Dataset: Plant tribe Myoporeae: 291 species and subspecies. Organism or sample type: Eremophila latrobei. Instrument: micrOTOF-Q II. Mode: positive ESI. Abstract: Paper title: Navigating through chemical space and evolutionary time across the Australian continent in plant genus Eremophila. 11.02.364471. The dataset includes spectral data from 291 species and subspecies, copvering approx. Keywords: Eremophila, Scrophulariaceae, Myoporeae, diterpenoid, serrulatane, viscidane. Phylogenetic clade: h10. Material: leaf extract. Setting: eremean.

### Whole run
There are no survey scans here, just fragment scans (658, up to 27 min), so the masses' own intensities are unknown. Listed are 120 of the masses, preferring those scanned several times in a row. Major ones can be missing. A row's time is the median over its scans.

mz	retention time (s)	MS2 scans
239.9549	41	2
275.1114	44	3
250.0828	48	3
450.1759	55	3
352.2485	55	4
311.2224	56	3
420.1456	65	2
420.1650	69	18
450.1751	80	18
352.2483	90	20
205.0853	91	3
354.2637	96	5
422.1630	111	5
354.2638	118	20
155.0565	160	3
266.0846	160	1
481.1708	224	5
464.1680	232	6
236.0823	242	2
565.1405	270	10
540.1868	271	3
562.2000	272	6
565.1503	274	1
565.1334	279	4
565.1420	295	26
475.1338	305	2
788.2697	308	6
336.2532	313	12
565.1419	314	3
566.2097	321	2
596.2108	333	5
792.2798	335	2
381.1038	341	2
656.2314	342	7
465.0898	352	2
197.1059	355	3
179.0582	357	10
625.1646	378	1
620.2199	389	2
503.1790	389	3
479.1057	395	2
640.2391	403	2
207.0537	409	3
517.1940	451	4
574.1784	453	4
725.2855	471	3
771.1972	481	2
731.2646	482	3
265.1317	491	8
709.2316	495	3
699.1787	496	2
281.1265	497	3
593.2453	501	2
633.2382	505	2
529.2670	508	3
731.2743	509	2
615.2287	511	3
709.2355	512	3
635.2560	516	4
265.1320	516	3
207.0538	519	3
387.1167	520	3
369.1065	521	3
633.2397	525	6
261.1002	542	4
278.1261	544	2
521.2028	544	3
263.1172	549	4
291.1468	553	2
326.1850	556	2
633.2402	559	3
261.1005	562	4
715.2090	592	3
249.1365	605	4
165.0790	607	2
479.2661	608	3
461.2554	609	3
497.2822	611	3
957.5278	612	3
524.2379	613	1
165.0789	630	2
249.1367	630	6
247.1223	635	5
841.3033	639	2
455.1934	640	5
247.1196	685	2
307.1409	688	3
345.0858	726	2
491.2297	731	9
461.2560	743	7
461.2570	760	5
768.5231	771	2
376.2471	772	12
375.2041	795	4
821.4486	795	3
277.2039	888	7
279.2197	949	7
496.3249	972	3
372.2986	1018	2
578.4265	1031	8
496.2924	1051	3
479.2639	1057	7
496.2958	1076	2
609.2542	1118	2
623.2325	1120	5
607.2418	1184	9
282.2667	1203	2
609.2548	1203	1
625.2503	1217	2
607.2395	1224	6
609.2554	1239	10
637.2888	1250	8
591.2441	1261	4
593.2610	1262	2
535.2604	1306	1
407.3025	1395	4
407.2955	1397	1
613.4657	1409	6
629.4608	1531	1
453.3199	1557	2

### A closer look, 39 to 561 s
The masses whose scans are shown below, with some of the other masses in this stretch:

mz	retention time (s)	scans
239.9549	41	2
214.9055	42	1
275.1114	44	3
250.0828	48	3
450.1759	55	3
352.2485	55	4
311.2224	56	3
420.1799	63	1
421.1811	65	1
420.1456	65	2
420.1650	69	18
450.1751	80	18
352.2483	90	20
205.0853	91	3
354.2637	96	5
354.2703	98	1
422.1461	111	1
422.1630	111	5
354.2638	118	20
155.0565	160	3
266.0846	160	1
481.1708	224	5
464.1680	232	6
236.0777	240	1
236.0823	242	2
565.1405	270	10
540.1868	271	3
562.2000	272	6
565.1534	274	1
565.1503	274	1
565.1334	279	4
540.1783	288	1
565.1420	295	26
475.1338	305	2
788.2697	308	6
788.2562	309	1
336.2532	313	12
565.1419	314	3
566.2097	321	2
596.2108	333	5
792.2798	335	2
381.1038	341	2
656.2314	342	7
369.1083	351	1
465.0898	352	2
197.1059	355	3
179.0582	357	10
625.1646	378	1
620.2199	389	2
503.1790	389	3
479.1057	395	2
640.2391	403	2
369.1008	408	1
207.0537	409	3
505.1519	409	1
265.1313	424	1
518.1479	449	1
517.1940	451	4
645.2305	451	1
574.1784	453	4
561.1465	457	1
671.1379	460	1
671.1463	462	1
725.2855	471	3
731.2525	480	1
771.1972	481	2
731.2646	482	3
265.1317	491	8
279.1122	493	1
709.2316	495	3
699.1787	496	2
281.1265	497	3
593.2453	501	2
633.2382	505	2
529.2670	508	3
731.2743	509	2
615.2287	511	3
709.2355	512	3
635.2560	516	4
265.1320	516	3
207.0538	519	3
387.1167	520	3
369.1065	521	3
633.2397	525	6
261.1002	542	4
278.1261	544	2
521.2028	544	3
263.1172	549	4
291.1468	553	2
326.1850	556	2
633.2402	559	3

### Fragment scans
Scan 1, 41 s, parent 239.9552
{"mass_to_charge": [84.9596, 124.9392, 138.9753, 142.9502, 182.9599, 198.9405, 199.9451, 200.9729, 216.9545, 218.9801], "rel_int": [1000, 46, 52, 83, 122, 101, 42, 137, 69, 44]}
Likely inorganic or metal-containing ion. Estimated probability 0.80.

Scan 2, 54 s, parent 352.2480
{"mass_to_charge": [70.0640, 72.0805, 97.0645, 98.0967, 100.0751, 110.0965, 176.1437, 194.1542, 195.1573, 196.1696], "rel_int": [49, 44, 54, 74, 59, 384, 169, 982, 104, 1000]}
Peaks explained: 196.1696 C12H22NO+, 194.1542 C12H20NO+, 176.1437 C12H18N+, 110.0965 C7H12N+. Composition C20H34NO4+; not identified further. Estimated probability 0.92.

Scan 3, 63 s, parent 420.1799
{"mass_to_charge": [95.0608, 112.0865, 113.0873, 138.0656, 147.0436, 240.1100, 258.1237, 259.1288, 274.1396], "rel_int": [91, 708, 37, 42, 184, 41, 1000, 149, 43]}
Fragments: 274.1396 C11H20N3O5+, 258.1237 C14H16N3O2+, 147.0436 C9H7O2+, 138.0656 C6H8N3O+, 112.0865 C5H10N3+, 95.0608 C5H7N2+. Likely formula C20H25N3O7 ([M+H]+, ion C20H26N3O7+). Estimated probability 0.97. Likely class: Organooxygen compounds.
Structure candidates for C20H25N3O7 [M+H]+, most likely first:
- O=C(C=Cc1ccccc1OC1OC(CO)C(O)C(O)C1O)NCCc1cnc[nH]1 (in silico) 9%
- O=C(C=Cc1ccc(O)cc1)NCCc1cncn1C1OC(CO)C(O)C(O)C1O (in silico) 3%
- none of these 88%

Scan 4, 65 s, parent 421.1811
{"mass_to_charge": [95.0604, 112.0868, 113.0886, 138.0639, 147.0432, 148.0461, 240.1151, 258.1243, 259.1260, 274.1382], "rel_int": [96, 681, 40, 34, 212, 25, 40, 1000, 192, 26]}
Likely formula C20H25N3O7 ([M+H]+, ion C20H26N3O7+). The selected precursor is its M+1 isotope peak. Estimated probability 0.76.

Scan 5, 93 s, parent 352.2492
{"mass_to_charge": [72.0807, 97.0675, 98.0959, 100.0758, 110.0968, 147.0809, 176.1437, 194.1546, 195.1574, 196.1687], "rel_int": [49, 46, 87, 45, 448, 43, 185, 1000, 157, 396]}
Peaks explained: 196.1687 C12H22NO+, 194.1546 C12H20NO+, 176.1437 C12H18N+, 110.0968 C7H12N+, 98.0959 C6H12N+, 72.0807 C4H10N+. Composition C20H34NO4+; not identified further. Estimated probability 0.92.

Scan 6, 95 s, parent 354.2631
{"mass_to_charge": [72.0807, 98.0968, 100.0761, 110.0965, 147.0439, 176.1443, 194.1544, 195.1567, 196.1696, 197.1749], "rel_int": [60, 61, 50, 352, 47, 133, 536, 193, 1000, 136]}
Assigned ions: 196.1696 C12H22NO+, 194.1544 C12H20NO+, 176.1443 C12H18N+, 110.0965 C7H12N+, 98.0968 C6H12N+, 72.0807 C4H10N+. Tentative composition C20H36NO4+. Estimated probability 0.59.

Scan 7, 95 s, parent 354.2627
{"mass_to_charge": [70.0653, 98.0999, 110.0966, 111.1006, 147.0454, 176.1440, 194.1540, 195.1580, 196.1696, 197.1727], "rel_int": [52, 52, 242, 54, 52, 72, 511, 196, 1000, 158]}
Assigned ions: 196.1696 C12H22NO+, 194.1540 C12H20NO+, 110.0966 C7H12N+. Tentative composition C20H36NO4+. Estimated probability 0.59.

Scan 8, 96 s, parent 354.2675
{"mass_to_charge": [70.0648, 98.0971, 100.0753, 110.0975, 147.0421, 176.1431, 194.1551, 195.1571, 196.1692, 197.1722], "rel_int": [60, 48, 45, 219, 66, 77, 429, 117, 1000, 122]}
Fragments: 196.1692 C12H22NO+, 194.1551 C12H20NO+. Tentative composition C20H36NO4+. Estimated probability 0.50.

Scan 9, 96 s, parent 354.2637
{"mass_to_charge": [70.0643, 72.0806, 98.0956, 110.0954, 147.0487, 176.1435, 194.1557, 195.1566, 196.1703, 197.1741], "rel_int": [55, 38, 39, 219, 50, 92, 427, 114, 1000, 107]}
Assigned ions: 196.1703 C12H22NO+, 194.1557 C12H20NO+. Tentative composition C20H36NO4+. Estimated probability 0.59.

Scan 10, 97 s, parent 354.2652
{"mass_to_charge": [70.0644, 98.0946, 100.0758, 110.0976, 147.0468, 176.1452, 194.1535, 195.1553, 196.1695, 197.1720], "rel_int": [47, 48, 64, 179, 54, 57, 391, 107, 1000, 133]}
Fragments: 196.1695 C12H22NO+, 194.1535 C12H20NO+, 110.0976 C7H12N+. Tentative composition C20H36NO4+. Estimated probability 0.50.

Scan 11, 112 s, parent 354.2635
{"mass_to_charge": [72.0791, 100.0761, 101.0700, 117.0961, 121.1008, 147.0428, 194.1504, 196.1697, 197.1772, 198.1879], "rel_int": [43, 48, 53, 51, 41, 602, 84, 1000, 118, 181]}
Fragment formulas: 196.1697 C12H22NO+, 147.0428 C9H7O2+, 100.0761 C5H10NO+, 72.0791 C4H10N+. Tentative composition C20H36NO4+. Estimated probability 0.50.

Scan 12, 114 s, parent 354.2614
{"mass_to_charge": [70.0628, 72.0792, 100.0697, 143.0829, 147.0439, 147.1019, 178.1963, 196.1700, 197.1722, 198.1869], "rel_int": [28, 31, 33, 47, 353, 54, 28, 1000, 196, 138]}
Fragments: 198.1869 C12H24NO+, 196.1700 C12H22NO+, 147.1019 C7H15O3+, 147.0439 C9H7O2+. Tentative composition C20H36NO4+. Estimated probability 0.50.

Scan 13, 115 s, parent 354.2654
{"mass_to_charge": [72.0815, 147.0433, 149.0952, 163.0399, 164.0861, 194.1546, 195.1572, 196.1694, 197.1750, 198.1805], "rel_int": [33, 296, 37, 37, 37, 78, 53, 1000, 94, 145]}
Fragment formulas: 196.1694 C12H22NO+, 194.1546 C12H20NO+, 147.0433 C9H7O2+. Tentative composition C20H36NO4+. Estimated probability 0.50.

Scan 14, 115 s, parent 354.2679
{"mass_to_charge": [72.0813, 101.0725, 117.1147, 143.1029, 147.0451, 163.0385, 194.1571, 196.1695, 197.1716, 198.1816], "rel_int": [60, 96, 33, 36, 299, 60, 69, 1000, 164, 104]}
Assigned ions: 196.1695 C12H22NO+, 147.0451 C9H7O2+, 72.0813 C4H10N+. Tentative composition C20H36NO4+. Estimated probability 0.50.

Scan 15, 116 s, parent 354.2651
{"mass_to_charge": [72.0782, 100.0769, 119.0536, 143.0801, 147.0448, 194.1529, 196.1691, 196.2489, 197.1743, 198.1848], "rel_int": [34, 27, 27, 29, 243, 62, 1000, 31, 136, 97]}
Peaks explained: 196.1691 C12H22NO+, 147.0448 C9H7O2+. Tentative composition C20H36NO4+. Estimated probability 0.50.

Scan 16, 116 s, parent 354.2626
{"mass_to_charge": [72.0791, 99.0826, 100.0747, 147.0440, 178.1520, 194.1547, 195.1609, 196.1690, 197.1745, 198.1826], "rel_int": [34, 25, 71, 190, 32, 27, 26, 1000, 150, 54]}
Assigned product ions: 196.1690 C12H22NO+, 147.0440 C9H7O2+, 100.0747 C5H10NO+. Tentative composition C20H36NO4+. Estimated probability 0.50.

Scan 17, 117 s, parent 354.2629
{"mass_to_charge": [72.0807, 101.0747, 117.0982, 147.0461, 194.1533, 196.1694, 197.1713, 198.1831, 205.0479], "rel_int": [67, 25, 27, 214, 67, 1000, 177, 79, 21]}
Assigned product ions: 198.1831 C12H24NO+, 196.1694 C12H22NO+, 72.0807 C4H10N+. Tentative composition C20H36NO4+. Estimated probability 0.50.

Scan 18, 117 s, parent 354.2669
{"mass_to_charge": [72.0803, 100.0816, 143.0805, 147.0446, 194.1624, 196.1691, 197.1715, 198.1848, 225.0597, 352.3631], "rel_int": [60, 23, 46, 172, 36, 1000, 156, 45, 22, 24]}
Assigned product ions: 196.1691 C12H22NO+, 147.0446 C9H7O2+, 72.0803 C4H10N+. Tentative composition C20H36NO4+. Estimated probability 0.50.

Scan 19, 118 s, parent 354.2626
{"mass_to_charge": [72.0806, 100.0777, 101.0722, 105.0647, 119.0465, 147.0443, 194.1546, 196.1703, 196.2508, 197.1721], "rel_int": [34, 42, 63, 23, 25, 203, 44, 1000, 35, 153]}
Assigned product ions: 196.1703 C12H22NO+, 194.1546 C12H20NO+, 147.0443 C9H7O2+. Tentative composition C20H36NO4+. Estimated probability 0.50.

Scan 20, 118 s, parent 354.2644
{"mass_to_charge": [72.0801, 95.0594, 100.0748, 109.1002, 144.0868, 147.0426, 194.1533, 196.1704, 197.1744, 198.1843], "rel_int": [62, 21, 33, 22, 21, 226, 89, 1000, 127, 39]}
Assigned product ions: 196.1704 C12H22NO+, 194.1533 C12H20NO+, 147.0426 C9H7O2+, 72.0801 C4H10N+. Tentative composition C20H36NO4+. Estimated probability 0.50.

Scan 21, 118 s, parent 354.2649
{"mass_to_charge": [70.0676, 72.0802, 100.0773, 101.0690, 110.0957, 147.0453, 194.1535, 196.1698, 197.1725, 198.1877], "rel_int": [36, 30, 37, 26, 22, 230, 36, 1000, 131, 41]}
Tentative composition C20H36NO4+. Estimated probability 0.50.

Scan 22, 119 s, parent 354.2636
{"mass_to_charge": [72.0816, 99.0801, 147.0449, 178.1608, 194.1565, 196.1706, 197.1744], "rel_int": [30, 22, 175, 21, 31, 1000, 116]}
Assigned product ions: 196.1706 C12H22NO+, 147.0449 C9H7O2+. Tentative composition C20H36NO4+. Estimated probability 0.50.

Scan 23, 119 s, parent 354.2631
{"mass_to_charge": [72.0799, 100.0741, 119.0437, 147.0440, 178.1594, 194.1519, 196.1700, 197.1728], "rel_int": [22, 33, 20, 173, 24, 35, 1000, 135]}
Fragments: 196.1700 C12H22NO+, 147.0440 C9H7O2+. Tentative composition C20H36NO4+. Estimated probability 0.50.

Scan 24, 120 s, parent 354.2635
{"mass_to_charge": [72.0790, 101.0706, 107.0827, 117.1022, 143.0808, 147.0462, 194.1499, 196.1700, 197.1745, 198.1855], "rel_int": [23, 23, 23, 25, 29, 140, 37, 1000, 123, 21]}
Tentative composition C20H36NO4+. Estimated probability 0.50.

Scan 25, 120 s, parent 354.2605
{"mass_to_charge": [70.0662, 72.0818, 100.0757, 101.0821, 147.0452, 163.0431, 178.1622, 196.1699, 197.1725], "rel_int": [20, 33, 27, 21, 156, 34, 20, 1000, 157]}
Assigned ions: 196.1699 C12H22NO+, 147.0452 C9H7O2+. Tentative composition C20H36NO4+. Estimated probability 0.50.

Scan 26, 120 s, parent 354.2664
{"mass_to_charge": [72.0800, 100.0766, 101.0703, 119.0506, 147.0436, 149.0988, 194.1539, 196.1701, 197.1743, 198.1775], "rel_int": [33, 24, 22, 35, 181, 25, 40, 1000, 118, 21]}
Fragments: 196.1701 C12H22NO+, 194.1539 C12H20NO+, 147.0436 C9H7O2+. Tentative composition C20H36NO4+. Estimated probability 0.50.

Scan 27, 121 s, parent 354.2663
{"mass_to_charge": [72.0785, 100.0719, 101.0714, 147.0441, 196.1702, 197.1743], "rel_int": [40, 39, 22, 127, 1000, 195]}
Fragment formulas: 196.1702 C12H22NO+, 147.0441 C9H7O2+. Tentative composition C20H36NO4+. Estimated probability 0.50.

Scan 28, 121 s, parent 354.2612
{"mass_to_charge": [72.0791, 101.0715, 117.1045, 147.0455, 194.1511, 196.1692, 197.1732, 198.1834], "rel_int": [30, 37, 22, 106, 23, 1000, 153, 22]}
Assigned product ions: 196.1692 C12H22NO+, 147.0455 C9H7O2+. Tentative composition C20H36NO4+. Estimated probability 0.50.

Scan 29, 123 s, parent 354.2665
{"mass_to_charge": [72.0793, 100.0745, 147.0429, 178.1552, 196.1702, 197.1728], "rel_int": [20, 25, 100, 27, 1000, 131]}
Tentative composition C20H36NO4+. Estimated probability 0.50.

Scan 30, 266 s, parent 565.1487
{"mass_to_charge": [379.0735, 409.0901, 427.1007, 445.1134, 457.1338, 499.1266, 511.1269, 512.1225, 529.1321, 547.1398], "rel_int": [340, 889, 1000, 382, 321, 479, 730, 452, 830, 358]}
Losses from the precursor: H2O to 547.1398, 2 H2O to 529.1321. Tentatively Isoschaftoside, O=c1cc(-c2ccc(O)cc2)oc2c(C3OC(CO)C(O)C(O)C3O)c(O)c(C3OCC(O)C(O)C3O)c(O)c12 or a related isomer (C26H28O14, [M+H]+). A better scan would help confirm this. Estimated probability 0.64.
Structure candidates for C26H28O14 [M+H]+, most likely first:
- Isoschaftoside, O=c1cc(-c2ccc(O)cc2)oc2c(C3OC(CO)C(O)C(O)C3O)c(O)c(C3OCC(O)C(O)C3O)c(O)c12 17%
- Schaftoside, O=c1cc(-c2ccc(O)cc2)oc2c(C3OCC(O)C(O)C3O)c(O)c(C3OC(CO)C(O)C(O)C3O)c(O)c12 16%
- none of these 67%

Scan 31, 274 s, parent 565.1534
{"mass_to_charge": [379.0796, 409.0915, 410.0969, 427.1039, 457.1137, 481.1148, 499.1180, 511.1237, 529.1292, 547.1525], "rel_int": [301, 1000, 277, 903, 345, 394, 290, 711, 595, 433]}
Losses from the precursor: 2 H2O to 529.1292, 3 H2O to 511.1237. Composition C26H29O14+; not identified further. Estimated probability 0.98. Likely class: Flavonoids. A better scan would help confirm this.

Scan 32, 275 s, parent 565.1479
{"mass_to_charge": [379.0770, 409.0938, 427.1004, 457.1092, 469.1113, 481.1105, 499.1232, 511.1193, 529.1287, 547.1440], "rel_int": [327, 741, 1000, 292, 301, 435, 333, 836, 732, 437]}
Losses from the precursor: 2 H2O to 529.1287, 3 H2O to 511.1193. [M+H]+ of C26H28O14; probably Isoschaftoside, O=c1cc(-c2ccc(O)cc2)oc2c(C3OC(CO)C(O)C(O)C3O)c(O)c(C3OCC(O)C(O)C3O)c(O)c12 or a near isomer. Estimated probability 0.88. Likely class: Flavonoids. A better scan would help confirm this.
Structure candidates for C26H28O14 [M+H]+, most likely first:
- Isoschaftoside, O=c1cc(-c2ccc(O)cc2)oc2c(C3OC(CO)C(O)C(O)C3O)c(O)c(C3OCC(O)C(O)C3O)c(O)c12 25%
- Schaftoside, O=c1cc(-c2ccc(O)cc2)oc2c(C3OCC(O)C(O)C3O)c(O)c(C3OC(CO)C(O)C(O)C3O)c(O)c12 22%
- none of these 53%

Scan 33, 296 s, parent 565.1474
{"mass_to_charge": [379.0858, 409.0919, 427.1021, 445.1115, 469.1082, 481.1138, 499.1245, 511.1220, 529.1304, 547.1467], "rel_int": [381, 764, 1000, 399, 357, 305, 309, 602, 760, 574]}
Losses from the precursor: 2 H2O to 529.1304. Likely formula C26H28O14 ([M+H]+, ion C26H29O14+). A better scan would help confirm this. Estimated probability 0.89.

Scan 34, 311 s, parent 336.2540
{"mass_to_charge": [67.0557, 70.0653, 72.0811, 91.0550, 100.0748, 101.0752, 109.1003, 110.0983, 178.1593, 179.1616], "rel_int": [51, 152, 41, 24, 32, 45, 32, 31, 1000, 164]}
Assigned ions: 178.1593 C12H20N+, 72.0811 C4H10N+, 70.0653 C4H8N+, 67.0557 C5H7+. Tentative composition C20H34NO3+. Estimated probability 0.50.

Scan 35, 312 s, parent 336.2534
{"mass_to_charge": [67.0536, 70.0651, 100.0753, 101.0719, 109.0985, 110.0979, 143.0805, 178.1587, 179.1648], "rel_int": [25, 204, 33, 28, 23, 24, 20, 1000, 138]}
Fragment formulas: 178.1587 C12H20N+, 70.0651 C4H8N+. Tentative composition C20H34NO3+. Estimated probability 0.50.

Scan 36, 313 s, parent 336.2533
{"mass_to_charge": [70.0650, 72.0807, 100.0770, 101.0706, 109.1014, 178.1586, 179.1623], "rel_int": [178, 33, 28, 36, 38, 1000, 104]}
Peaks explained: 178.1586 C12H20N+, 70.0650 C4H8N+. Tentative composition C20H34NO3+. Estimated probability 0.50.

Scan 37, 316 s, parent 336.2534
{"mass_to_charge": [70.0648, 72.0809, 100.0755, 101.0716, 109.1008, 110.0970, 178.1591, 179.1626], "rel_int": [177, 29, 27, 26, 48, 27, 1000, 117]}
Assigned product ions: 178.1591 C12H20N+, 70.0648 C4H8N+. Tentative composition C20H34NO3+. Estimated probability 0.50.

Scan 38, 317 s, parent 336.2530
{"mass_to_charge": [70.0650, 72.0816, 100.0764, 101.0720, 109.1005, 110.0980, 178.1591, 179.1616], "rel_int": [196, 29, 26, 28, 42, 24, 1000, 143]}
Fragment formulas: 178.1591 C12H20N+, 109.1005 C8H13+, 70.0650 C4H8N+. Tentative composition C20H34NO3+. Estimated probability 0.50.

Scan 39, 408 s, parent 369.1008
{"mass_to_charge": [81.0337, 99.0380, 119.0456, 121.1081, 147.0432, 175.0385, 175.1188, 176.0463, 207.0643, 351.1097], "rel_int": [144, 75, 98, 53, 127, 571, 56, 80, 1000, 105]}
Fragment formulas: 207.0643 C11H11O4+, 175.0385 C10H7O3+, 81.0337 C5H5O+. Likely formula C20H16O7 ([M+H]+, ion C20H17O7+). Estimated probability 0.87. Likely class: Cinnamic acids and derivatives.
Structure candidates for C20H16O7 [M+H]+, most likely first:
- COc1cc(C=CC(=O)Oc2ccc3ccc(=O)oc3c2)cc(OC)c1O (in silico) 17%
- none of these 83%

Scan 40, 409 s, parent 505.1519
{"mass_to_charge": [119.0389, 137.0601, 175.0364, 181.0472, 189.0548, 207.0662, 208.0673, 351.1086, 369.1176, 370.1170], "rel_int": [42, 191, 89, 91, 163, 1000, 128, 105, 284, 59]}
Assigned product ions: 369.1176 C17H21O9+, 351.1086 C17H19O8+, 207.0662 C11H11O4+, 189.0548 C11H9O3+, 181.0472 C9H9O4+, 137.0601 C8H9O2+. Likely formula C21H28O14 ([M+H]+, ion C21H29O14+). Estimated probability 0.90. Likely class: Fatty Acyls.
Structure candidates for C21H28O14 [M+H]+, most likely first:
- COc1cc(C=CC(=O)OCC2OC(OCC(O)C(O)C(=O)O)C(O)C(O)C2O)cc(OC)c1O (in silico) 18%
- none of these 82%

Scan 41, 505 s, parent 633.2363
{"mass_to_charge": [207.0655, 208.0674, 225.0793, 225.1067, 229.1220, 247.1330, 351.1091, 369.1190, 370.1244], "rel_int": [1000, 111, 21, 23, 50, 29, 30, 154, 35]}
Assigned ions: 369.1190 C17H21O9+, 207.0655 C11H11O4+. Likely formula C28H40O16 ([M+H]+, ion C28H41O16+). Estimated probability 0.90.

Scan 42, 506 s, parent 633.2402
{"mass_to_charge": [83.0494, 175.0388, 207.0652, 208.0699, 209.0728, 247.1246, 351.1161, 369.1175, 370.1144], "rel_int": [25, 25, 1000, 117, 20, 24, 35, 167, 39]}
Fragment formulas: 369.1175 C17H21O9+, 207.0652 C11H11O4+. Likely formula C28H40O16 ([M+H]+, ion C28H41O16+). Estimated probability 0.89.

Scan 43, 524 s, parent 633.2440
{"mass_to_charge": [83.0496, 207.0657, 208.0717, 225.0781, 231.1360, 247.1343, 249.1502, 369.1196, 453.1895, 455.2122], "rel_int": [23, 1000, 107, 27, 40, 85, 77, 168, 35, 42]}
Fragments: 369.1196 C17H21O9+, 207.0657 C11H11O4+. Likely formula C28H40O16 ([M+H]+, ion C28H41O16+). Estimated probability 0.89.

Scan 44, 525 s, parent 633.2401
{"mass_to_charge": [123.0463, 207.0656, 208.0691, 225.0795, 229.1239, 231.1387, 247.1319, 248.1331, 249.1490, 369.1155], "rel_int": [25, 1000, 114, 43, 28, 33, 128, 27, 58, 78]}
Fragments: 247.1319 C15H19O3+, 207.0656 C11H11O4+. Likely formula C28H40O16 ([M+H]+, ion C28H41O16+). Estimated probability 0.89.

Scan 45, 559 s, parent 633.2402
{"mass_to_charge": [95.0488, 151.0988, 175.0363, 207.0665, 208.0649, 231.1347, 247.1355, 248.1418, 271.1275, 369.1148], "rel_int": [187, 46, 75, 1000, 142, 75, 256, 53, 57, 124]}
Fragments: 369.1148 C17H21O9+, 247.1355 C15H19O3+, 207.0665 C11H11O4+, 95.0488 C6H7O+. Likely formula C28H40O16 ([M+H]+, ion C28H41O16+). Estimated probability 0.89.

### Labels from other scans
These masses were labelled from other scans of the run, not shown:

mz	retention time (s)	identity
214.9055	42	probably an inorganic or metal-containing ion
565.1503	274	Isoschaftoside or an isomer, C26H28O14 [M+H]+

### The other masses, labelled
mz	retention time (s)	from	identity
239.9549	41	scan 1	probably an inorganic or metal-containing ion
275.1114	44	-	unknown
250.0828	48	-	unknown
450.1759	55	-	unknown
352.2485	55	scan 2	C20H34NO4+
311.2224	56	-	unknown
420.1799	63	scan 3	probably C20H25N3O7 [M+H]+
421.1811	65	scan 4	perhaps an isotope peak of C20H26N3O7+
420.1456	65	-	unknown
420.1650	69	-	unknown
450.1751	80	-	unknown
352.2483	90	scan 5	C20H34NO4+
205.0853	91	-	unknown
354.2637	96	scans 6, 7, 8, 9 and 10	tentatively C20H36NO4+
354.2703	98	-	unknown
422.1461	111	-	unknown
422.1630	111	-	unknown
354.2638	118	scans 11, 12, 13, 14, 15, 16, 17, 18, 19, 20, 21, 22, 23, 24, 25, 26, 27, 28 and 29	tentatively C20H36NO4+
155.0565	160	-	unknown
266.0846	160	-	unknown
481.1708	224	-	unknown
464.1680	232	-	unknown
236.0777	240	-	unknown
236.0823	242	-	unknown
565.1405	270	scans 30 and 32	likely Isoschaftoside or an isomer, C26H28O14 [M+H]+
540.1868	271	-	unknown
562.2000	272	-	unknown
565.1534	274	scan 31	probably C26H29O14+
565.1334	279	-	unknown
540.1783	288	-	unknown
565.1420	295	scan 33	probably C26H28O14 [M+H]+
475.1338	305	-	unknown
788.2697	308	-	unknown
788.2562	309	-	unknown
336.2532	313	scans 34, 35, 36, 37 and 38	tentatively C20H34NO3+
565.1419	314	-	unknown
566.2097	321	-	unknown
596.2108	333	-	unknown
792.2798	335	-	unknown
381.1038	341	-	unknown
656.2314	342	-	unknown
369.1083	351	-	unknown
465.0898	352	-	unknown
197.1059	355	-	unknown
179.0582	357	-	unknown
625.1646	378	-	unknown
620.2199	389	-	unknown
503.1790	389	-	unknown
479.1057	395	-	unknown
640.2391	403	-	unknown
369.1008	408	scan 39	probably C20H16O7 [M+H]+
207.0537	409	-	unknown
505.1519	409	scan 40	probably C21H28O14 [M+H]+
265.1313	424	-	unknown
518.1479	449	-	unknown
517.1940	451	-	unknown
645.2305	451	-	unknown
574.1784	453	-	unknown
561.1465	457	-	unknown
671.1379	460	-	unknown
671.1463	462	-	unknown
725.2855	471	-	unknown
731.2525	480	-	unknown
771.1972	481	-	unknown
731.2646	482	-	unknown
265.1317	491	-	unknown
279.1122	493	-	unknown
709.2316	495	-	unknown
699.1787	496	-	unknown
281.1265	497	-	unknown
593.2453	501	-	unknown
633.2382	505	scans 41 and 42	probably C28H40O16 [M+H]+
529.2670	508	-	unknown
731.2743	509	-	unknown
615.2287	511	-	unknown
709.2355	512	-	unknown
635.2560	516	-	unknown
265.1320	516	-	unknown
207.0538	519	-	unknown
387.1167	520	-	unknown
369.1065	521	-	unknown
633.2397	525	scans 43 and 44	probably C28H40O16 [M+H]+
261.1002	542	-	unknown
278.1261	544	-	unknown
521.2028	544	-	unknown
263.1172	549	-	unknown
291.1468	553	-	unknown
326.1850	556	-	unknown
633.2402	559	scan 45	probably C28H40O16 [M+H]+
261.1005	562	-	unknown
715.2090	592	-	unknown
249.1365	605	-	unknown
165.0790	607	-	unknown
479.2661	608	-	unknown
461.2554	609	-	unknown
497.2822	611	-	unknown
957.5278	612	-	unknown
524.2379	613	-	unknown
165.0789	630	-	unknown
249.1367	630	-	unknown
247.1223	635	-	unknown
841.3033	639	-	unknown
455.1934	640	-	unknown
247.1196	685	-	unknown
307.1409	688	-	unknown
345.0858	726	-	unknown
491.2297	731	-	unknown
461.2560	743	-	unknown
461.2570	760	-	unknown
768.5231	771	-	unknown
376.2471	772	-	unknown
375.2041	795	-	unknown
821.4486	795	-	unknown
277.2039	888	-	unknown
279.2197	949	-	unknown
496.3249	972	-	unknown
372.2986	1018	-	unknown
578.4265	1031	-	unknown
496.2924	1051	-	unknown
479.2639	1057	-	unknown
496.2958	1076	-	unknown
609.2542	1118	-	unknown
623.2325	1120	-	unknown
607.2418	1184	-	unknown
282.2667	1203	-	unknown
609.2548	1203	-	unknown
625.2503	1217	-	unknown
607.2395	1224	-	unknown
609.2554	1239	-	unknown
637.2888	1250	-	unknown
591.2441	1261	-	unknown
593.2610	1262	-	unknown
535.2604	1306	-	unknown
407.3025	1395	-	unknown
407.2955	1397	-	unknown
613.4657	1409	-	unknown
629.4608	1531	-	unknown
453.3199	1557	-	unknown